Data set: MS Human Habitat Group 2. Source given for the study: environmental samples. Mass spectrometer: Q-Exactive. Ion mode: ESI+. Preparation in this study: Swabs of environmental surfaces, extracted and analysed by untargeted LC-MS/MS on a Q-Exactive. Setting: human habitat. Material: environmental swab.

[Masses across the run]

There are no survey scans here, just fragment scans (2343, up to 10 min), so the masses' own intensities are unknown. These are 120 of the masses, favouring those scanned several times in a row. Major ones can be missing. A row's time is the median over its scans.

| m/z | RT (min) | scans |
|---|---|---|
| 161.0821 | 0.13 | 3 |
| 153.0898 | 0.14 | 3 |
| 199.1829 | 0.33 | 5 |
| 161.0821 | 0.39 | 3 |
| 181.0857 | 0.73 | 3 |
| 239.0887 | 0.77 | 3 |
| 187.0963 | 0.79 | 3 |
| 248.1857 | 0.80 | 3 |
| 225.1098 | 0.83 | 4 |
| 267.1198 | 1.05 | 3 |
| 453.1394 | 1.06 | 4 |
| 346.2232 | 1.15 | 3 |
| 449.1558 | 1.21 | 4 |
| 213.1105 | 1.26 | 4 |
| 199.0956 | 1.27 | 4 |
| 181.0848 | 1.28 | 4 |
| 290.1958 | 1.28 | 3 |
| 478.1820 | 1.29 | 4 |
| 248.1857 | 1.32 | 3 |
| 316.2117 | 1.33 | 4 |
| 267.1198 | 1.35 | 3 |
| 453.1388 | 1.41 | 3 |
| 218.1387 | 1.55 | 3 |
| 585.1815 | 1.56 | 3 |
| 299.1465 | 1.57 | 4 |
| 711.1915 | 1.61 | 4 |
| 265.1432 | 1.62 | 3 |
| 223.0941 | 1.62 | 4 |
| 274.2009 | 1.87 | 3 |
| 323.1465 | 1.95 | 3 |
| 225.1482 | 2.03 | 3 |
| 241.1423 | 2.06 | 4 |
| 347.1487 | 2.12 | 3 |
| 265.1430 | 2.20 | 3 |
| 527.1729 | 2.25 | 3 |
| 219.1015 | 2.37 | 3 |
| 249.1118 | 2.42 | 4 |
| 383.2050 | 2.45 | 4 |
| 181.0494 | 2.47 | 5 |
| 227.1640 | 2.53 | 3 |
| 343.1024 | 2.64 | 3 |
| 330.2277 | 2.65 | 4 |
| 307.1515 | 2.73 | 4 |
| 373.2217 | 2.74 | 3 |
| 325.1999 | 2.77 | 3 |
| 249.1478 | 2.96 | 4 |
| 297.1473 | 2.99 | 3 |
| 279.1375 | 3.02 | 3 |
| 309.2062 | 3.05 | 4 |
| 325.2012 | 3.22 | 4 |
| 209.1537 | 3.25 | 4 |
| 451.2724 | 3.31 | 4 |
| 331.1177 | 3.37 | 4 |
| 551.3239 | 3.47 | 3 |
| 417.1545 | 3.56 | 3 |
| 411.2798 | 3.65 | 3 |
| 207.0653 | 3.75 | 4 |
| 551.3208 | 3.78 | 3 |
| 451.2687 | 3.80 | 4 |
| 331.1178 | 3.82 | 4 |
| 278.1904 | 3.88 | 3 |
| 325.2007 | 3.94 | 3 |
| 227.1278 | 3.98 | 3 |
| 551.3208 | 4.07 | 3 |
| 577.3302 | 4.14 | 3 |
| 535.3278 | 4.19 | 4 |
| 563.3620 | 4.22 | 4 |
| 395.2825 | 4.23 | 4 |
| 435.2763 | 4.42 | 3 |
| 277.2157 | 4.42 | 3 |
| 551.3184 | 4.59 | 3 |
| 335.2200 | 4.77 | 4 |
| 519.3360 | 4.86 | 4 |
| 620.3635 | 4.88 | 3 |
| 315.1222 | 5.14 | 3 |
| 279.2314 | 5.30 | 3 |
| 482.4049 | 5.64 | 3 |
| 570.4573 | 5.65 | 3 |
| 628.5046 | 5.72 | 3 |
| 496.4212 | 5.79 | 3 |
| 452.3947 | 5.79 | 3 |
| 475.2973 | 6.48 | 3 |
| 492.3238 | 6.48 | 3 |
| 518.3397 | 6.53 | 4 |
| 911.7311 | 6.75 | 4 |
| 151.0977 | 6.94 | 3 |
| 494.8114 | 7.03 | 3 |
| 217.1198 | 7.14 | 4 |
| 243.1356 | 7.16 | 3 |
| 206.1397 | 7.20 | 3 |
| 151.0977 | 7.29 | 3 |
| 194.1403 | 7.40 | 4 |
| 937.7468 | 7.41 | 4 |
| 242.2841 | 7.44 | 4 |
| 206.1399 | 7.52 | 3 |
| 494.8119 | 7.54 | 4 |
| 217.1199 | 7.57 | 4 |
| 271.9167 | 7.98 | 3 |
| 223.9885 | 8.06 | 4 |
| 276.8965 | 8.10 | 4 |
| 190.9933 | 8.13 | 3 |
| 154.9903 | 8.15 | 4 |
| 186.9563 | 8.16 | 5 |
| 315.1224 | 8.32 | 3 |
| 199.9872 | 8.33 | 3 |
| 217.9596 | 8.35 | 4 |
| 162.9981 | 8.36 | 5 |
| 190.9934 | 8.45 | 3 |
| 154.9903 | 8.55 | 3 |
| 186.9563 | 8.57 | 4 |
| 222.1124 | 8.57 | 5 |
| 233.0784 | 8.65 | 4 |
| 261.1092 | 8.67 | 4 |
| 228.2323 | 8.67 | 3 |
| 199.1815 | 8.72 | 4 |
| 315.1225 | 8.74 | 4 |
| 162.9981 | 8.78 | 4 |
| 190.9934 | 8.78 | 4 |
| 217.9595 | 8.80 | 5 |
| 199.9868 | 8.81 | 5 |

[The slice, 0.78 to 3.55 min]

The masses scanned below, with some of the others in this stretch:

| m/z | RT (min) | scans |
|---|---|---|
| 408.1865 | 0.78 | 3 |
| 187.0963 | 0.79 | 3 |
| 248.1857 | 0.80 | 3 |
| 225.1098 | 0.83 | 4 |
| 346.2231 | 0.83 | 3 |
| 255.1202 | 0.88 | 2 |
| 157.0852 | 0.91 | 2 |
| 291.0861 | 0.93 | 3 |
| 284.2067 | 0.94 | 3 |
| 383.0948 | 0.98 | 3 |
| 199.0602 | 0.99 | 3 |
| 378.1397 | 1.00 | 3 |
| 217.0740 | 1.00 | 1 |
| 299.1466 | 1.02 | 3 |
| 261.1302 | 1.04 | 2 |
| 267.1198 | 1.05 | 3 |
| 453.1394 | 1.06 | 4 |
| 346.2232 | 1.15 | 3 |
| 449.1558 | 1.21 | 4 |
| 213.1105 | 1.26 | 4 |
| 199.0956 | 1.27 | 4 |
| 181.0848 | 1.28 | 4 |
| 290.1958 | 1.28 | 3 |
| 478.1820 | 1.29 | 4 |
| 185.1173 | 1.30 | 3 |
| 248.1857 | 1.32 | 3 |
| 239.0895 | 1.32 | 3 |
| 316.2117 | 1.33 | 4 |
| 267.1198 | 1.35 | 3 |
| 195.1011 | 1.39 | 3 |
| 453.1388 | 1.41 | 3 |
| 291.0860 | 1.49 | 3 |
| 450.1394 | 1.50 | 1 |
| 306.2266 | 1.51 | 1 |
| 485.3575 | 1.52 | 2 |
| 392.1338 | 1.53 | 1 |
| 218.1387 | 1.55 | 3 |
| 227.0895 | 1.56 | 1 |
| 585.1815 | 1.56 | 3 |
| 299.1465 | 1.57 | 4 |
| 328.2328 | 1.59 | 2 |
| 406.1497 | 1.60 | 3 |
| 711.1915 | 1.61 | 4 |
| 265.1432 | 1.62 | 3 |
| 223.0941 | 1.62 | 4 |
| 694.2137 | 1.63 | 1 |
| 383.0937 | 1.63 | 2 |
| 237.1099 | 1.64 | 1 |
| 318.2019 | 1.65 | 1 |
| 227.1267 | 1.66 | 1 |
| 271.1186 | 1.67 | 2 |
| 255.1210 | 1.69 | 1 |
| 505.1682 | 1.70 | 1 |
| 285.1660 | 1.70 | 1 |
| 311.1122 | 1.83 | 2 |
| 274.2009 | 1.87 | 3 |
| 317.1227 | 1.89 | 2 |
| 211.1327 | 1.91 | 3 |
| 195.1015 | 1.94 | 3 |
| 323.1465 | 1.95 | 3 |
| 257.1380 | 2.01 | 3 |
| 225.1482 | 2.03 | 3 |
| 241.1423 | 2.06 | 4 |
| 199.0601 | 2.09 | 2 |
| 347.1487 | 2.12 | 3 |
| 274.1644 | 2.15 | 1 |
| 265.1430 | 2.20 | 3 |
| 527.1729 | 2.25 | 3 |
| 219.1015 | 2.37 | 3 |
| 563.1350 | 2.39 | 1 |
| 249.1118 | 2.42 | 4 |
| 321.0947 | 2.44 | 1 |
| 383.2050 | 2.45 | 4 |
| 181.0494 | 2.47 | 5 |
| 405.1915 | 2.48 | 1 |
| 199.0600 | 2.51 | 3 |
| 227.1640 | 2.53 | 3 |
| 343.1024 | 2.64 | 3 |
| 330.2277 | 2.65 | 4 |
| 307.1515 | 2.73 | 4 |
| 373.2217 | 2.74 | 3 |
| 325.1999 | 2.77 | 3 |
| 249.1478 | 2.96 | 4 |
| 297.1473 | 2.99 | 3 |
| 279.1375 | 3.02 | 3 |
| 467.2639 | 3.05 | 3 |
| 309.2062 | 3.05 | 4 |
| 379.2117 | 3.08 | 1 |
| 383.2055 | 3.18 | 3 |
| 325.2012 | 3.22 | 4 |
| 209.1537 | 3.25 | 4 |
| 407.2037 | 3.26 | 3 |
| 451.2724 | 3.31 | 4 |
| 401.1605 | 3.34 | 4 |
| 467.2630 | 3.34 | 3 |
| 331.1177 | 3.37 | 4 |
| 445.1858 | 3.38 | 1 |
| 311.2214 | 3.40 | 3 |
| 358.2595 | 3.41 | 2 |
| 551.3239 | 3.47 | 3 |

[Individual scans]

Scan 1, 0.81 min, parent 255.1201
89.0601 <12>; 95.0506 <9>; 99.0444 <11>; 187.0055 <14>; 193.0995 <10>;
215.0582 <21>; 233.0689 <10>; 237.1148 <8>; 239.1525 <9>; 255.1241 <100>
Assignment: Small ions: 99.0444 C5H7O2+, 89.0601 C4H9O2+. Possible markers: 89.0601 (polyethylene glycol unit).

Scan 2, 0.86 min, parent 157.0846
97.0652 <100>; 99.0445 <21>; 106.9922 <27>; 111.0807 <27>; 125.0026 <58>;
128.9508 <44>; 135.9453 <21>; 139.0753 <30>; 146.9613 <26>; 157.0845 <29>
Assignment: Losses from the precursor: H2O to 139.0753. Small ions: 111.0807 C7H11O+, 99.0445 C5H7O2+, 97.0652 C6H9O+.

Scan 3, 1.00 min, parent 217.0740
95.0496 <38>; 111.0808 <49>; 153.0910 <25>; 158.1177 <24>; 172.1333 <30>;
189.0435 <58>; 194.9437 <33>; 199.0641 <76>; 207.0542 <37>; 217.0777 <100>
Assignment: Losses from the precursor: H2O to 199.0641, C2H4 to 189.0435. Small ions: 111.0808 C7H11O+, 95.0496 C6H7O+.

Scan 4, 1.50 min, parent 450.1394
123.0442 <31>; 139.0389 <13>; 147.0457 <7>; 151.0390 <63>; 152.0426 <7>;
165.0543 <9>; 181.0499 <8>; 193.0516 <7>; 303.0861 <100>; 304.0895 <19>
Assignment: Ion formula probably C21H24NO10+. (p = 0.52).
Fragment ions: 123.0442 = C7H7O2+; 139.0389 = C7H7O3+; 151.0390 = C8H7O3+; 165.0543 = C9H9O3+; 181.0499 = C9H9O4+; 303.0861 = C16H15O6+ (C5H9NO4 lost)

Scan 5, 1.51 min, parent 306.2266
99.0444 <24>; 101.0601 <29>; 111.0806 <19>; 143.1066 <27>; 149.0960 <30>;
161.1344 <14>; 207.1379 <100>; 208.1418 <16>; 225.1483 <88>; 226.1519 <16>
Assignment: Small ions: 143.1066 C8H15O2+, 101.0601 C5H9O2+, 99.0444 C5H7O2+. Formula candidates: C15H32NO5+, score 0.46.

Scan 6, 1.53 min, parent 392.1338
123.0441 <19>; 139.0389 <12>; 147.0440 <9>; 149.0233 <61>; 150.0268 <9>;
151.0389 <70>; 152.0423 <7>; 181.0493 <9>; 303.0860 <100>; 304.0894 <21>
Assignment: Likely formula C19H18O8 ([M+NH4]+, ion C19H22NO8+). (p = 0.89).
Fragment ions: 123.0441 = C7H7O2+; 139.0389 = C7H7O3+; 147.0440 = C9H7O2+; 149.0233 = C8H5O3+; 151.0389 = C8H7O3+; 181.0493 = C9H9O4+; 303.0860 = C16H15O6+ (C3H7NO2 lost)

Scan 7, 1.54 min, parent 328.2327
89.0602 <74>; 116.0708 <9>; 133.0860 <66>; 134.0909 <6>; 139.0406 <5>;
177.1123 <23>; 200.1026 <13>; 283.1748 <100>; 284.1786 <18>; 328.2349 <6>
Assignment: Tentatively CCOCCOCCOCCOCCOCCOCCO (C14H30O7, [M+NH4]+). (p = 0.60). Likely class: Organooxygen compounds.
Fragment ions: 89.0602 = C4H9O2+; 133.0860 = C6H13O3+; 177.1123 = C8H17O4+; 283.1748 = C12H27O7+ (C2H7N lost); 328.2349 = C14H34NO7+ precursor
Candidates for C14H30O7 [M+NH4]+, with the chance of each: CCOCCOCCOCCOCCOCCOCCO, p=0.60; not listed, p=0.40

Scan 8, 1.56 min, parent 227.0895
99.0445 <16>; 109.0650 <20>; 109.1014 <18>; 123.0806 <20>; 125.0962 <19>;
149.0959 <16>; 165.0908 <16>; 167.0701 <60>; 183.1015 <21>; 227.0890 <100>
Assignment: Likely formula C9H16O5 ([M+Na]+, ion C9H16NaO5+). This ion alone may not settle the call. (p = 0.78).
Fragment ions: 99.0445 = C5H7O2+ (C4H9NaO3 lost); 109.0650 = C7H9O+; 109.1014 = C8H13+ (CH3NaO5 lost); 167.0701 = C9H11O3+; 227.0890 = C9H16NaO5+ precursor

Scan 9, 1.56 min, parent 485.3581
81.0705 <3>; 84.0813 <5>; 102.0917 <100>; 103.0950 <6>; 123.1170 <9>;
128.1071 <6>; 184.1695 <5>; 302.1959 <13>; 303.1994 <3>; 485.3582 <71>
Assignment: Likely CC1(C)CC(OC(=O)CCC(=O)OC2CC(C)(C)N(CCO)C(C)(C)C2)CC(C)(C)N1CCO (C26H48N2O6, [M+H]+). (p = 0.72). Likely class: Piperidines.
Fragment ions: 84.0813 = C5H10N+ tetrahydropyridinium (piperidine type); 102.0917 = C5H12NO+; 123.1170 = C9H15+; 128.1071 = C7H14NO+; 184.1695 = C11H22NO+ (piece *C1CC(C)(C)N(CCO)C(C)(C)C1); 302.1959 = C15H28NO5+ (piece *OC(=O)CCC(=O)OC1CC(C)(C)N(CCO)C(C)(C)C1); 485.3582 = C26H49N2O6+ precursor
Candidates for C26H48N2O6 [M+H]+, with the chance of each: CC1(C)CC(OC(=O)CCC(=O)OC2CC(C)(C)N(CCO)C(C)(C)C2)CC(C)(C)N1CCO, p=0.72; CCON1C(C)(C)CC(OC(=O)CCC(=O)OC2CC(C)(C)N(OCC)C(C)(C)C2)CC1(C)C, p=0.04; not listed, p=0.24

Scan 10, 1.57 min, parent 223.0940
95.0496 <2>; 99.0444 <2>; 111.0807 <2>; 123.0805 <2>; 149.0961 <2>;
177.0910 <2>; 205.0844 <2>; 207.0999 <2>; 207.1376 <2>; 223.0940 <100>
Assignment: Likely formula C10H16O4 ([M+Na]+, ion C10H16NaO4+). (p = 0.85).
Fragment ions: 95.0496 = C6H7O+ (C4H9NaO3 lost); 99.0444 = C5H7O2+ (C5H9NaO2 lost); 111.0807 = C7H11O+ (C3H5NaO3 lost); 205.0844 = C10H14NaO3+ (H2O lost); 223.0940 = C10H16NaO4+ precursor

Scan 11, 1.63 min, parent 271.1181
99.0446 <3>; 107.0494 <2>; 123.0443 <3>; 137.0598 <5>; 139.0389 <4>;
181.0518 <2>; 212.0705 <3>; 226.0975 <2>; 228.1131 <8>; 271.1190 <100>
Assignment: Losses from the precursor: HNCO to 228.1131, CH3NO to 226.0975. Small ions: 139.0389 C7H7O3+, 137.0598 C8H9O2+, 123.0443 C7H7O2+, 107.0494 C7H7O+, 99.0446 C5H7O2+.

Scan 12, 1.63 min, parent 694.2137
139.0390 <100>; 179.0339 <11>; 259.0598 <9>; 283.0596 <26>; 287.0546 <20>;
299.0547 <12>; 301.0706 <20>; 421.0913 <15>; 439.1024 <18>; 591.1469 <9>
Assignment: Small ions: 139.0390 C7H7O3+.

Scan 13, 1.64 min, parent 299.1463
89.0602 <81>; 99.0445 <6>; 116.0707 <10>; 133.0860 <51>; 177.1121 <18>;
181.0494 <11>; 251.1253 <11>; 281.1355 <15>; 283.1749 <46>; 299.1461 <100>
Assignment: Losses from the precursor: H2O to 281.1355. Small ions: 133.0860 C6H13O3+, 116.0707 C5H10NO2+, 99.0445 C5H7O2+, 89.0602 C4H9O2+. Possible markers: 133.0860 (polyethylene glycol unit), 89.0602 (polyethylene glycol unit).

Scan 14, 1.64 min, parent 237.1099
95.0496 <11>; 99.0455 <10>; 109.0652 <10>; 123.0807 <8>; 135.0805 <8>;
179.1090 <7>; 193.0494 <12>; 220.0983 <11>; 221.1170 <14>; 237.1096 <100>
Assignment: Ion formula probably C11H18NaO4+. This spectrum alone may not be enough to confirm it.

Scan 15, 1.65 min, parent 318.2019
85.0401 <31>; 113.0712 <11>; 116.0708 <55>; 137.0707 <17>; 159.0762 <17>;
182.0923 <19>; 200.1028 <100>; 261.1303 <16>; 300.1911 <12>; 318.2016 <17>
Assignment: Ion formula probably C14H28N3O5+. (p = 0.61).
Fragment ions: 85.0401 = C3H5N2O+; 113.0712 = C5H9N2O+; 116.0708 = C5H10NO2+; 137.0707 = C7H9N2O+; 159.0762 = C6H11N2O3+ (C8H17NO2 lost); 200.1028 = C8H14N3O3+ (C6H14O2 lost); 300.1911 = C14H26N3O4+ (H2O lost); 318.2016 = C14H28N3O5+ precursor

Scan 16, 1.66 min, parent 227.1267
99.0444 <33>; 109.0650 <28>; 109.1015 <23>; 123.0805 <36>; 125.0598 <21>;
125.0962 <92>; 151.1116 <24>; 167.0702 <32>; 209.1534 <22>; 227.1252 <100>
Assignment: Small ions: 151.1116 C10H15O+, 125.0598 C7H9O2+, 109.1015 C8H13+, 109.0650 C7H9O+, 99.0444 C5H7O2+.

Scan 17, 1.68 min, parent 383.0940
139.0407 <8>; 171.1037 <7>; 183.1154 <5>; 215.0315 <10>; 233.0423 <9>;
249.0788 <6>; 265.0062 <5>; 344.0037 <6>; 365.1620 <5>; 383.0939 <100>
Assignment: Ion formula probably C15H20NaO10+. This ion alone may not settle the call.

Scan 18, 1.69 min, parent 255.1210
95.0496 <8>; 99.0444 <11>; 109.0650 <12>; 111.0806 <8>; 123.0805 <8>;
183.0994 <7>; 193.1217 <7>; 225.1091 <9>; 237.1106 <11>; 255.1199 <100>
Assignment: Losses from the precursor: H2O to 237.1106. Small ions: 111.0806 C7H11O+, 99.0444 C5H7O2+.

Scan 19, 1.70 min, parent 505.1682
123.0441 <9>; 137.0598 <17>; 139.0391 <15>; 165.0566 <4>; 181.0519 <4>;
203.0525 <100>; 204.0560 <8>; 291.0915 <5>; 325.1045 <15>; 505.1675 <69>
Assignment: Tentatively Hovetrichoside A, COc1cc(C(CO)C(OC2OC(CO)C(O)C(O)C2O)c2ccc(O)c(OC)c2)ccc1O or a related isomer (C23H30O11, [M+Na]+). (p = 0.62). Likely class: Stilbenes.
Fragment ions: 123.0441 = C7H7O2+; 137.0598 = C8H9O2+; 139.0391 = C7H7O3+; 203.0525 = C6H12NaO6+; 291.0915 = C8H19O11+; 325.1045 = C17H18NaO5+ (C6H12O6 lost); 505.1675 = C23H30NaO11+ precursor

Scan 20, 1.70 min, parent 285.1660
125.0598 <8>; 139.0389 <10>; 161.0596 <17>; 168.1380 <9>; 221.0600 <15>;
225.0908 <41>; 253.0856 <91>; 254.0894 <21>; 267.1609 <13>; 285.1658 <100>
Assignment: No confident match or formula.

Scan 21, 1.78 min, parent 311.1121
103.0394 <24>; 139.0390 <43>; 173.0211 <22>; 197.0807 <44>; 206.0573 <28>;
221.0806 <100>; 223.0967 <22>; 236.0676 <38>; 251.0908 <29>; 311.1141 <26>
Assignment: The ion is C15H19O7+. This scan alone may not settle the call. (p = 0.92).
Fragment ions: 103.0394 = C4H7O3+; 139.0390 = C7H7O3+ (C8H12O4 lost); 197.0807 = C10H13O4+ (C5H6O3 lost); 206.0573 = C11H10O4+•; 221.0806 = C12H13O4+ (C3H6O3 lost); 223.0967 = C12H15O4+ (C3H4O3 lost); 236.0676 = C12H12O5+•; 251.0908 = C13H15O5+ (C2H4O2 lost); 311.1141 = C15H19O7+ precursor

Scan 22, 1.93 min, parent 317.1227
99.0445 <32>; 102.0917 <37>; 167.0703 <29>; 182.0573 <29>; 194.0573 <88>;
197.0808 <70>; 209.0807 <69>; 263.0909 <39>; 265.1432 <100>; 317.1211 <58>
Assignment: Losses from the precursor: 3 H2O to 263.0909. Small ions: 102.0917 C5H12NO+, 99.0445 C5H7O2+.

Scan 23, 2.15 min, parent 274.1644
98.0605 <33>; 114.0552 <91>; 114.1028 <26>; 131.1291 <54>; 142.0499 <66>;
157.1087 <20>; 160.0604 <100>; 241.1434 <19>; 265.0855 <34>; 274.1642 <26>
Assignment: Likely formula C13H23NO5 ([M+H]+, ion C13H24NO5+). (p = 0.81). Likely class: Carboxylic acids and derivatives.
Fragment ions: 98.0605 = C5H8NO+ (C8H16O4 lost); 114.0552 = C5H8NO2+ (C8H16O3 lost); 142.0499 = C6H8NO3+ (C7H16O2 lost); 160.0604 = C6H10NO4+ (C7H14O lost); 274.1642 = C13H24NO5+ precursor

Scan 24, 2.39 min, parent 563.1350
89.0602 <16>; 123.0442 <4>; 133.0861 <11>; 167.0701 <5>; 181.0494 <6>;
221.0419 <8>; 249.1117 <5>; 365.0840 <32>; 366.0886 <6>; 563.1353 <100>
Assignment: Small ions: 133.0861 C6H13O3+, 123.0442 C7H7O2+, 89.0602 C4H9O2+. Possible markers: 133.0861 (polyethylene glycol unit), 89.0602 (polyethylene glycol unit).

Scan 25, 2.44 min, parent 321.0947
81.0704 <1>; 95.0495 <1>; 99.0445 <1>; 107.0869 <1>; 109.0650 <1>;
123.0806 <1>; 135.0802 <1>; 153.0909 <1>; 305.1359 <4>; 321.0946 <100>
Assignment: Small ions: 109.0650 C7H9O+, 99.0445 C5H7O2+, 95.0495 C6H7O+, 81.0704 C6H9+.

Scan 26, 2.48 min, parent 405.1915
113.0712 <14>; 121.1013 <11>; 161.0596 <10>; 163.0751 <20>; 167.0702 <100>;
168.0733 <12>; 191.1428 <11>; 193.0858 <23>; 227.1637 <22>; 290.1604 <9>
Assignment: Ion formula probably C22H29O7+. This scan alone may not settle the call. (p = 0.75).
Fragment ions: 161.0596 = C10H9O2+; 163.0751 = C10H11O2+; 167.0702 = C9H11O3+; 191.1428 = C13H19O+; 193.0858 = C11H13O3+; 227.1637 = C13H23O3+ (C9H6O4 lost)

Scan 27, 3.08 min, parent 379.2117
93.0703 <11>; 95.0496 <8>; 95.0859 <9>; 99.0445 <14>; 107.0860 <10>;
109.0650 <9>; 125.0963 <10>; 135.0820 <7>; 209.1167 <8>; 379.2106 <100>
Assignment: Likely formula C21H30O6 ([M+H]+, ion C21H31O6+). (p = 0.74).
Fragment ions: 93.0703 = C7H9+; 95.0496 = C6H7O+; 95.0859 = C7H11+; 99.0445 = C5H7O2+; 107.0860 = C8H11+; 109.0650 = C7H9O+; 209.1167 = C12H17O3+ (C9H14O3 lost); 379.2106 = C21H31O6+ precursor

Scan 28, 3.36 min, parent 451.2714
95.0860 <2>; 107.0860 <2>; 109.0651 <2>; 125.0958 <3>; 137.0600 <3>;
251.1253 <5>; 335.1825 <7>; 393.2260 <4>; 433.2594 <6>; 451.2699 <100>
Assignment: Small ions: 137.0600 C8H9O2+, 109.0651 C7H9O+, 107.0860 C8H11+, 95.0860 C7H11+.

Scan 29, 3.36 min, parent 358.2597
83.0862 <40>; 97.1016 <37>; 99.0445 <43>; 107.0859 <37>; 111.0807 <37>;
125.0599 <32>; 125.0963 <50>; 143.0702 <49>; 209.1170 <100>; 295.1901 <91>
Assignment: Ion formula probably C19H36NO5+. This scan alone may not settle the call. (p = 0.77).
Fragment ions: 83.0862 = C6H11+; 97.1016 = C7H13+; 99.0445 = C5H7O2+; 107.0859 = C8H11+; 111.0807 = C7H11O+; 125.0599 = C7H9O2+; 143.0702 = C7H11O3+; 295.1901 = C17H27O4+

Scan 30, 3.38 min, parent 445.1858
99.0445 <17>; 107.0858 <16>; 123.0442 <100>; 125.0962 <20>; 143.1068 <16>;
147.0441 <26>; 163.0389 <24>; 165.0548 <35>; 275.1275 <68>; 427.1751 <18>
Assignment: Losses from the precursor: H2O to 427.1751. Formula candidates: C24H29O8+, score 0.86; C25H25N4O4+, score 0.13. Under C24H29O8+: assigned ions: 427.1751 C24H27O7+, 275.1275 C16H19O4+, 165.0548 C9H9O3+, 163.0389 C9H7O3+, 147.0441 C9H7O2+, 143.1068 C8H15O2+, 123.0442 C7H7O2+, 107.0858 C8H11+, 99.0445 C5H7O2+.

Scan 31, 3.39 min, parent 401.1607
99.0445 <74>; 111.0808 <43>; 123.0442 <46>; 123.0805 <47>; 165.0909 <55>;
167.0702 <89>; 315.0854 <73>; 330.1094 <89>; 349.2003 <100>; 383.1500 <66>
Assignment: Ion formula probably C22H25O7+. (p = 0.57).
Fragment ions: 99.0445 = C5H7O2+; 111.0808 = C7H11O+; 123.0442 = C7H7O2+; 165.0909 = C10H13O2+; 167.0702 = C9H11O3+; 315.0854 = C17H15O6+ (C5H10O lost); 330.1094 = C18H18O6+•; 383.1500 = C22H23O6+ (H2O lost)

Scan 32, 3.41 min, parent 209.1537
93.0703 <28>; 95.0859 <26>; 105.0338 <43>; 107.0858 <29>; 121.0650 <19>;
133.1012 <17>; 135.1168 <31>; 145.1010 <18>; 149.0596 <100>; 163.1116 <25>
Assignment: Likely formula C13H20O2 ([M+H]+, ion C13H21O2+). (p = 0.82).
Fragment ions: 93.0703 = C7H9+ (C6H12O2 lost); 95.0859 = C7H11+ (C6H10O2 lost); 105.0338 = C7H5O+; 107.0858 = C8H11+ (C5H10O2 lost); 121.0650 = C8H9O+ (C5H12O lost); 133.1012 = C10H13+ (C3H8O2 lost); 135.1168 = C10H15+ (C3H6O2 lost); 145.1010 = C11H13+; 163.1116 = C11H15O+ (C2H6O lost)
Candidates for C13H20O2 [M+H]+, with the chance of each: CC(=O)C=CC12OC1(C)CCCC2(C)C, p=0.07; CC1=CC(=O)CC(C)(C)C1C=CC(C)O, p=0.06; not listed, p=0.87

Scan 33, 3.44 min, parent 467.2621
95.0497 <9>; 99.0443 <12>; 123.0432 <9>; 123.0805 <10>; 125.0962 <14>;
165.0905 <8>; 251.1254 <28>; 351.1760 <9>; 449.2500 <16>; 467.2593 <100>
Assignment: The ion is C23H40NaO8+. This scan alone may not settle the call.

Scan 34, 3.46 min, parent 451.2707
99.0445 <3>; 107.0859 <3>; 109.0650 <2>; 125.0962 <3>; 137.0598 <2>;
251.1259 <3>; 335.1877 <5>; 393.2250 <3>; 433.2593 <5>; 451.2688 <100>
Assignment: Small ions: 137.0598 C8H9O2+, 109.0650 C7H9O+, 107.0859 C8H11+, 99.0445 C5H7O2+.

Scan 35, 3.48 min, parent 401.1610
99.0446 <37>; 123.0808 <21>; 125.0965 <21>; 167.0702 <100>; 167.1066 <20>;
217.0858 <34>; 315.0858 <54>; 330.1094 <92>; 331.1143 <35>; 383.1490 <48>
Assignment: Small ions: 99.0446 C5H7O2+.

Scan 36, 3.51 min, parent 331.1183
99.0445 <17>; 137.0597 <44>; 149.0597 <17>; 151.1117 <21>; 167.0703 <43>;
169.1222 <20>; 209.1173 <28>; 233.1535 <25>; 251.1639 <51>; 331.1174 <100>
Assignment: Small ions: 151.1117 C10H15O+, 99.0445 C5H7O2+.

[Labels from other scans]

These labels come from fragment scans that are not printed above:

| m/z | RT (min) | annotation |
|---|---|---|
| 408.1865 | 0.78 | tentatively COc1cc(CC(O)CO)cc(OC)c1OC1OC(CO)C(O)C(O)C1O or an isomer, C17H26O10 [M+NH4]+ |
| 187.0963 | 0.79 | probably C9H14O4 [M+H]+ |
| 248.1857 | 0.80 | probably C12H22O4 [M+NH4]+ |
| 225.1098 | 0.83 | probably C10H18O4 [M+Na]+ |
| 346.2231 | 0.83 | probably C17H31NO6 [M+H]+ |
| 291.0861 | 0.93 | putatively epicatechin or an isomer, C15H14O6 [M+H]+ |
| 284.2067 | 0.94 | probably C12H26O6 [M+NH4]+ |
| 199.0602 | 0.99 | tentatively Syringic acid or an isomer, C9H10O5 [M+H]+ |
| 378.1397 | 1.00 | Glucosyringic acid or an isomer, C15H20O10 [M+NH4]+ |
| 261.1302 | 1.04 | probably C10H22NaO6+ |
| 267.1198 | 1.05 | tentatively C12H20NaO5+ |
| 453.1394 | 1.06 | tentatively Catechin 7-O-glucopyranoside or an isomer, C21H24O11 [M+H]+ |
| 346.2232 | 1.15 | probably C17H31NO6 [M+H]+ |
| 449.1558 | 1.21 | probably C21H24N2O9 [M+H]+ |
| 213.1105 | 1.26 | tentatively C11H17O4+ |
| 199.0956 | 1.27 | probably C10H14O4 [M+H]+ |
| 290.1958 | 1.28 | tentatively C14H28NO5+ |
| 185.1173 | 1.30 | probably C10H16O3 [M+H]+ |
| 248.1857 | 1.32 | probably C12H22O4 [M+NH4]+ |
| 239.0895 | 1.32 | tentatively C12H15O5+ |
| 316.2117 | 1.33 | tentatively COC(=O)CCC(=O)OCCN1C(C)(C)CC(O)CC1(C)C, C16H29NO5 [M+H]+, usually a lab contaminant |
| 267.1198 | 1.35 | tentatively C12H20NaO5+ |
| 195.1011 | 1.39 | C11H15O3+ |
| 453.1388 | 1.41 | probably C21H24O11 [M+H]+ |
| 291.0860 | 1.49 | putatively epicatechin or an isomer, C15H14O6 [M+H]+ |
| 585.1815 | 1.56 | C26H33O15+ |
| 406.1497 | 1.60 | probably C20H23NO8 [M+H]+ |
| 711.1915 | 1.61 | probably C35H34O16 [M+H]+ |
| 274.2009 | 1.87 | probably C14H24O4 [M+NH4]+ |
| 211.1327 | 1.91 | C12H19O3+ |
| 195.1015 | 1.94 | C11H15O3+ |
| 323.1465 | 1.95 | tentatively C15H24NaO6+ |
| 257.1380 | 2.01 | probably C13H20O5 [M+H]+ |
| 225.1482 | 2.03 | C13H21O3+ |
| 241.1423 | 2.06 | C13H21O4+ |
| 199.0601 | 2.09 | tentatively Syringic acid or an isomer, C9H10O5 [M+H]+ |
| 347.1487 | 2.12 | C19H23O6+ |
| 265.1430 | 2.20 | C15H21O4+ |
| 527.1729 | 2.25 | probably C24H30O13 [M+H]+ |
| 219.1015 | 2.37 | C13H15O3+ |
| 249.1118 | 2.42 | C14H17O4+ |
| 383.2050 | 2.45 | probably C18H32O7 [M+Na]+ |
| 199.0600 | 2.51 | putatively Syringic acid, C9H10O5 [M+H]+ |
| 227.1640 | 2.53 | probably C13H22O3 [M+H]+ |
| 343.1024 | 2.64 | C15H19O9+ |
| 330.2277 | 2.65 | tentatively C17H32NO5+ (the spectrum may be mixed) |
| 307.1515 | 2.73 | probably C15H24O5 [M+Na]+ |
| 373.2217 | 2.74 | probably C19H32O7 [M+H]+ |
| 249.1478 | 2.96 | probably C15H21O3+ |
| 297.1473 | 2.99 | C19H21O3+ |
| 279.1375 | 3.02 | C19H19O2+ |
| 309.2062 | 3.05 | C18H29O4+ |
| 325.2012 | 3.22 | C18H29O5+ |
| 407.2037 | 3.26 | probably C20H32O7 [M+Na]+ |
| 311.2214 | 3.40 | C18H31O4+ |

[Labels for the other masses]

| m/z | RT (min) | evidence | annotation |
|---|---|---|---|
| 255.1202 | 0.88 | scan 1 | unknown |
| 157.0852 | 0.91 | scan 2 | unknown |
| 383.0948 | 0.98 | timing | probably [M+Na]+ of the molecule that gives 378.1397 (Glucosyringic acid or an isomer) |
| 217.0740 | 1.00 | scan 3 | unknown |
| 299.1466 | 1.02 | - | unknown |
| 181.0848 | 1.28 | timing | probably [M+H-H2O]+ of the molecule that gives 199.0956 (C10H14O4) |
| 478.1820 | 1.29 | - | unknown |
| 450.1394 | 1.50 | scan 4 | tentatively C21H24NO10+ |
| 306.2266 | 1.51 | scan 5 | unknown |
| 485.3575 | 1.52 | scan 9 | likely CC1(C)CC(OC(=O)CCC(=O)OC2CC(C)(C)N(CCO)C(C)(C)C2)CC(C)(C)N1CCO, C26H48N2O6 [M+H]+, usually a lab contaminant |
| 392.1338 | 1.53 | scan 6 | probably C19H18O8 [M+NH4]+ |
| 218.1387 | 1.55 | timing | probably [M+NH4]+ of the molecule that gives 223.0941 (C10H16O4) |
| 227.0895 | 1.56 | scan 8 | probably C9H16O5 [M+Na]+ |
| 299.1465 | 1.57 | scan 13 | unknown |
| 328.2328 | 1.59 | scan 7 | tentatively CCOCCOCCOCCOCCOCCOCCO, C14H30O7 [M+NH4]+, usually a lab contaminant |
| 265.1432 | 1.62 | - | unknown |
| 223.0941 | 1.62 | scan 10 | probably C10H16O4 [M+Na]+ |
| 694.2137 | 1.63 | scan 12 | unknown |
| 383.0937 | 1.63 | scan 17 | tentatively C15H20NaO10+ |
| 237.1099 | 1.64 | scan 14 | tentatively C11H18NaO4+ |
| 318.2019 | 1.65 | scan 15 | tentatively C14H28N3O5+ |
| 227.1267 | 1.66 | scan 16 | unknown |
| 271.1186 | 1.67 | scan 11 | unknown |
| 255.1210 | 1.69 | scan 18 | unknown |
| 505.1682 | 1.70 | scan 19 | tentatively Hovetrichoside A or an isomer, C23H30O11 [M+Na]+ |
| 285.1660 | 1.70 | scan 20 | unknown |
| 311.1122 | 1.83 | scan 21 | probably C15H19O7+ |
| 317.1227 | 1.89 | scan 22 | unknown |
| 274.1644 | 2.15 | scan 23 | probably C13H23NO5 [M+H]+ |
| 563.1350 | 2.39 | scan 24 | unknown |
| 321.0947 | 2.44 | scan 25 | unknown |
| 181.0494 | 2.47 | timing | probably [M+H-H2O]+ of the molecule that gives 199.0600 (putatively Syringic acid) |
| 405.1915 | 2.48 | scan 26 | tentatively C22H29O7+ |
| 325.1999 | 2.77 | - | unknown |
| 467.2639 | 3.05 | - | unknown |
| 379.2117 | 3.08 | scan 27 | probably C21H30O6 [M+H]+ |
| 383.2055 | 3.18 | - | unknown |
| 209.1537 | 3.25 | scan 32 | probably C13H20O2 [M+H]+ |
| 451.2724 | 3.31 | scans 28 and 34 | unknown |
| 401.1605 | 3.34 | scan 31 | tentatively C22H25O7+ |
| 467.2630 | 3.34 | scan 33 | probably C23H40NaO8+ |
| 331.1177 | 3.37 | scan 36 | unknown |
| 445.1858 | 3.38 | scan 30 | unknown |
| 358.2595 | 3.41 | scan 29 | tentatively C19H36NO5+ |
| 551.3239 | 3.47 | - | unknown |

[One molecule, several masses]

- At 1.00 min, 2 masses probably come from one molecule, Glucosyringic acid or an isomer (C15H20O10): 378.1397 [M+NH4]+ and 383.0948 [M+Na]+.
- At 1.27 min, 2 masses probably come from one molecule, C10H14O4: 199.0956 [M+H]+ and 181.0848 [M+H-H2O]+.
- At 1.62 min, 2 masses probably come from one molecule, C10H16O4: 223.0941 [M+Na]+ and 218.1387 [M+NH4]+.
- At 2.51 min, 2 masses probably come from one molecule, putatively Syringic acid (C9H10O5): 199.0600 [M+H]+ and 181.0494 [M+H-H2O]+.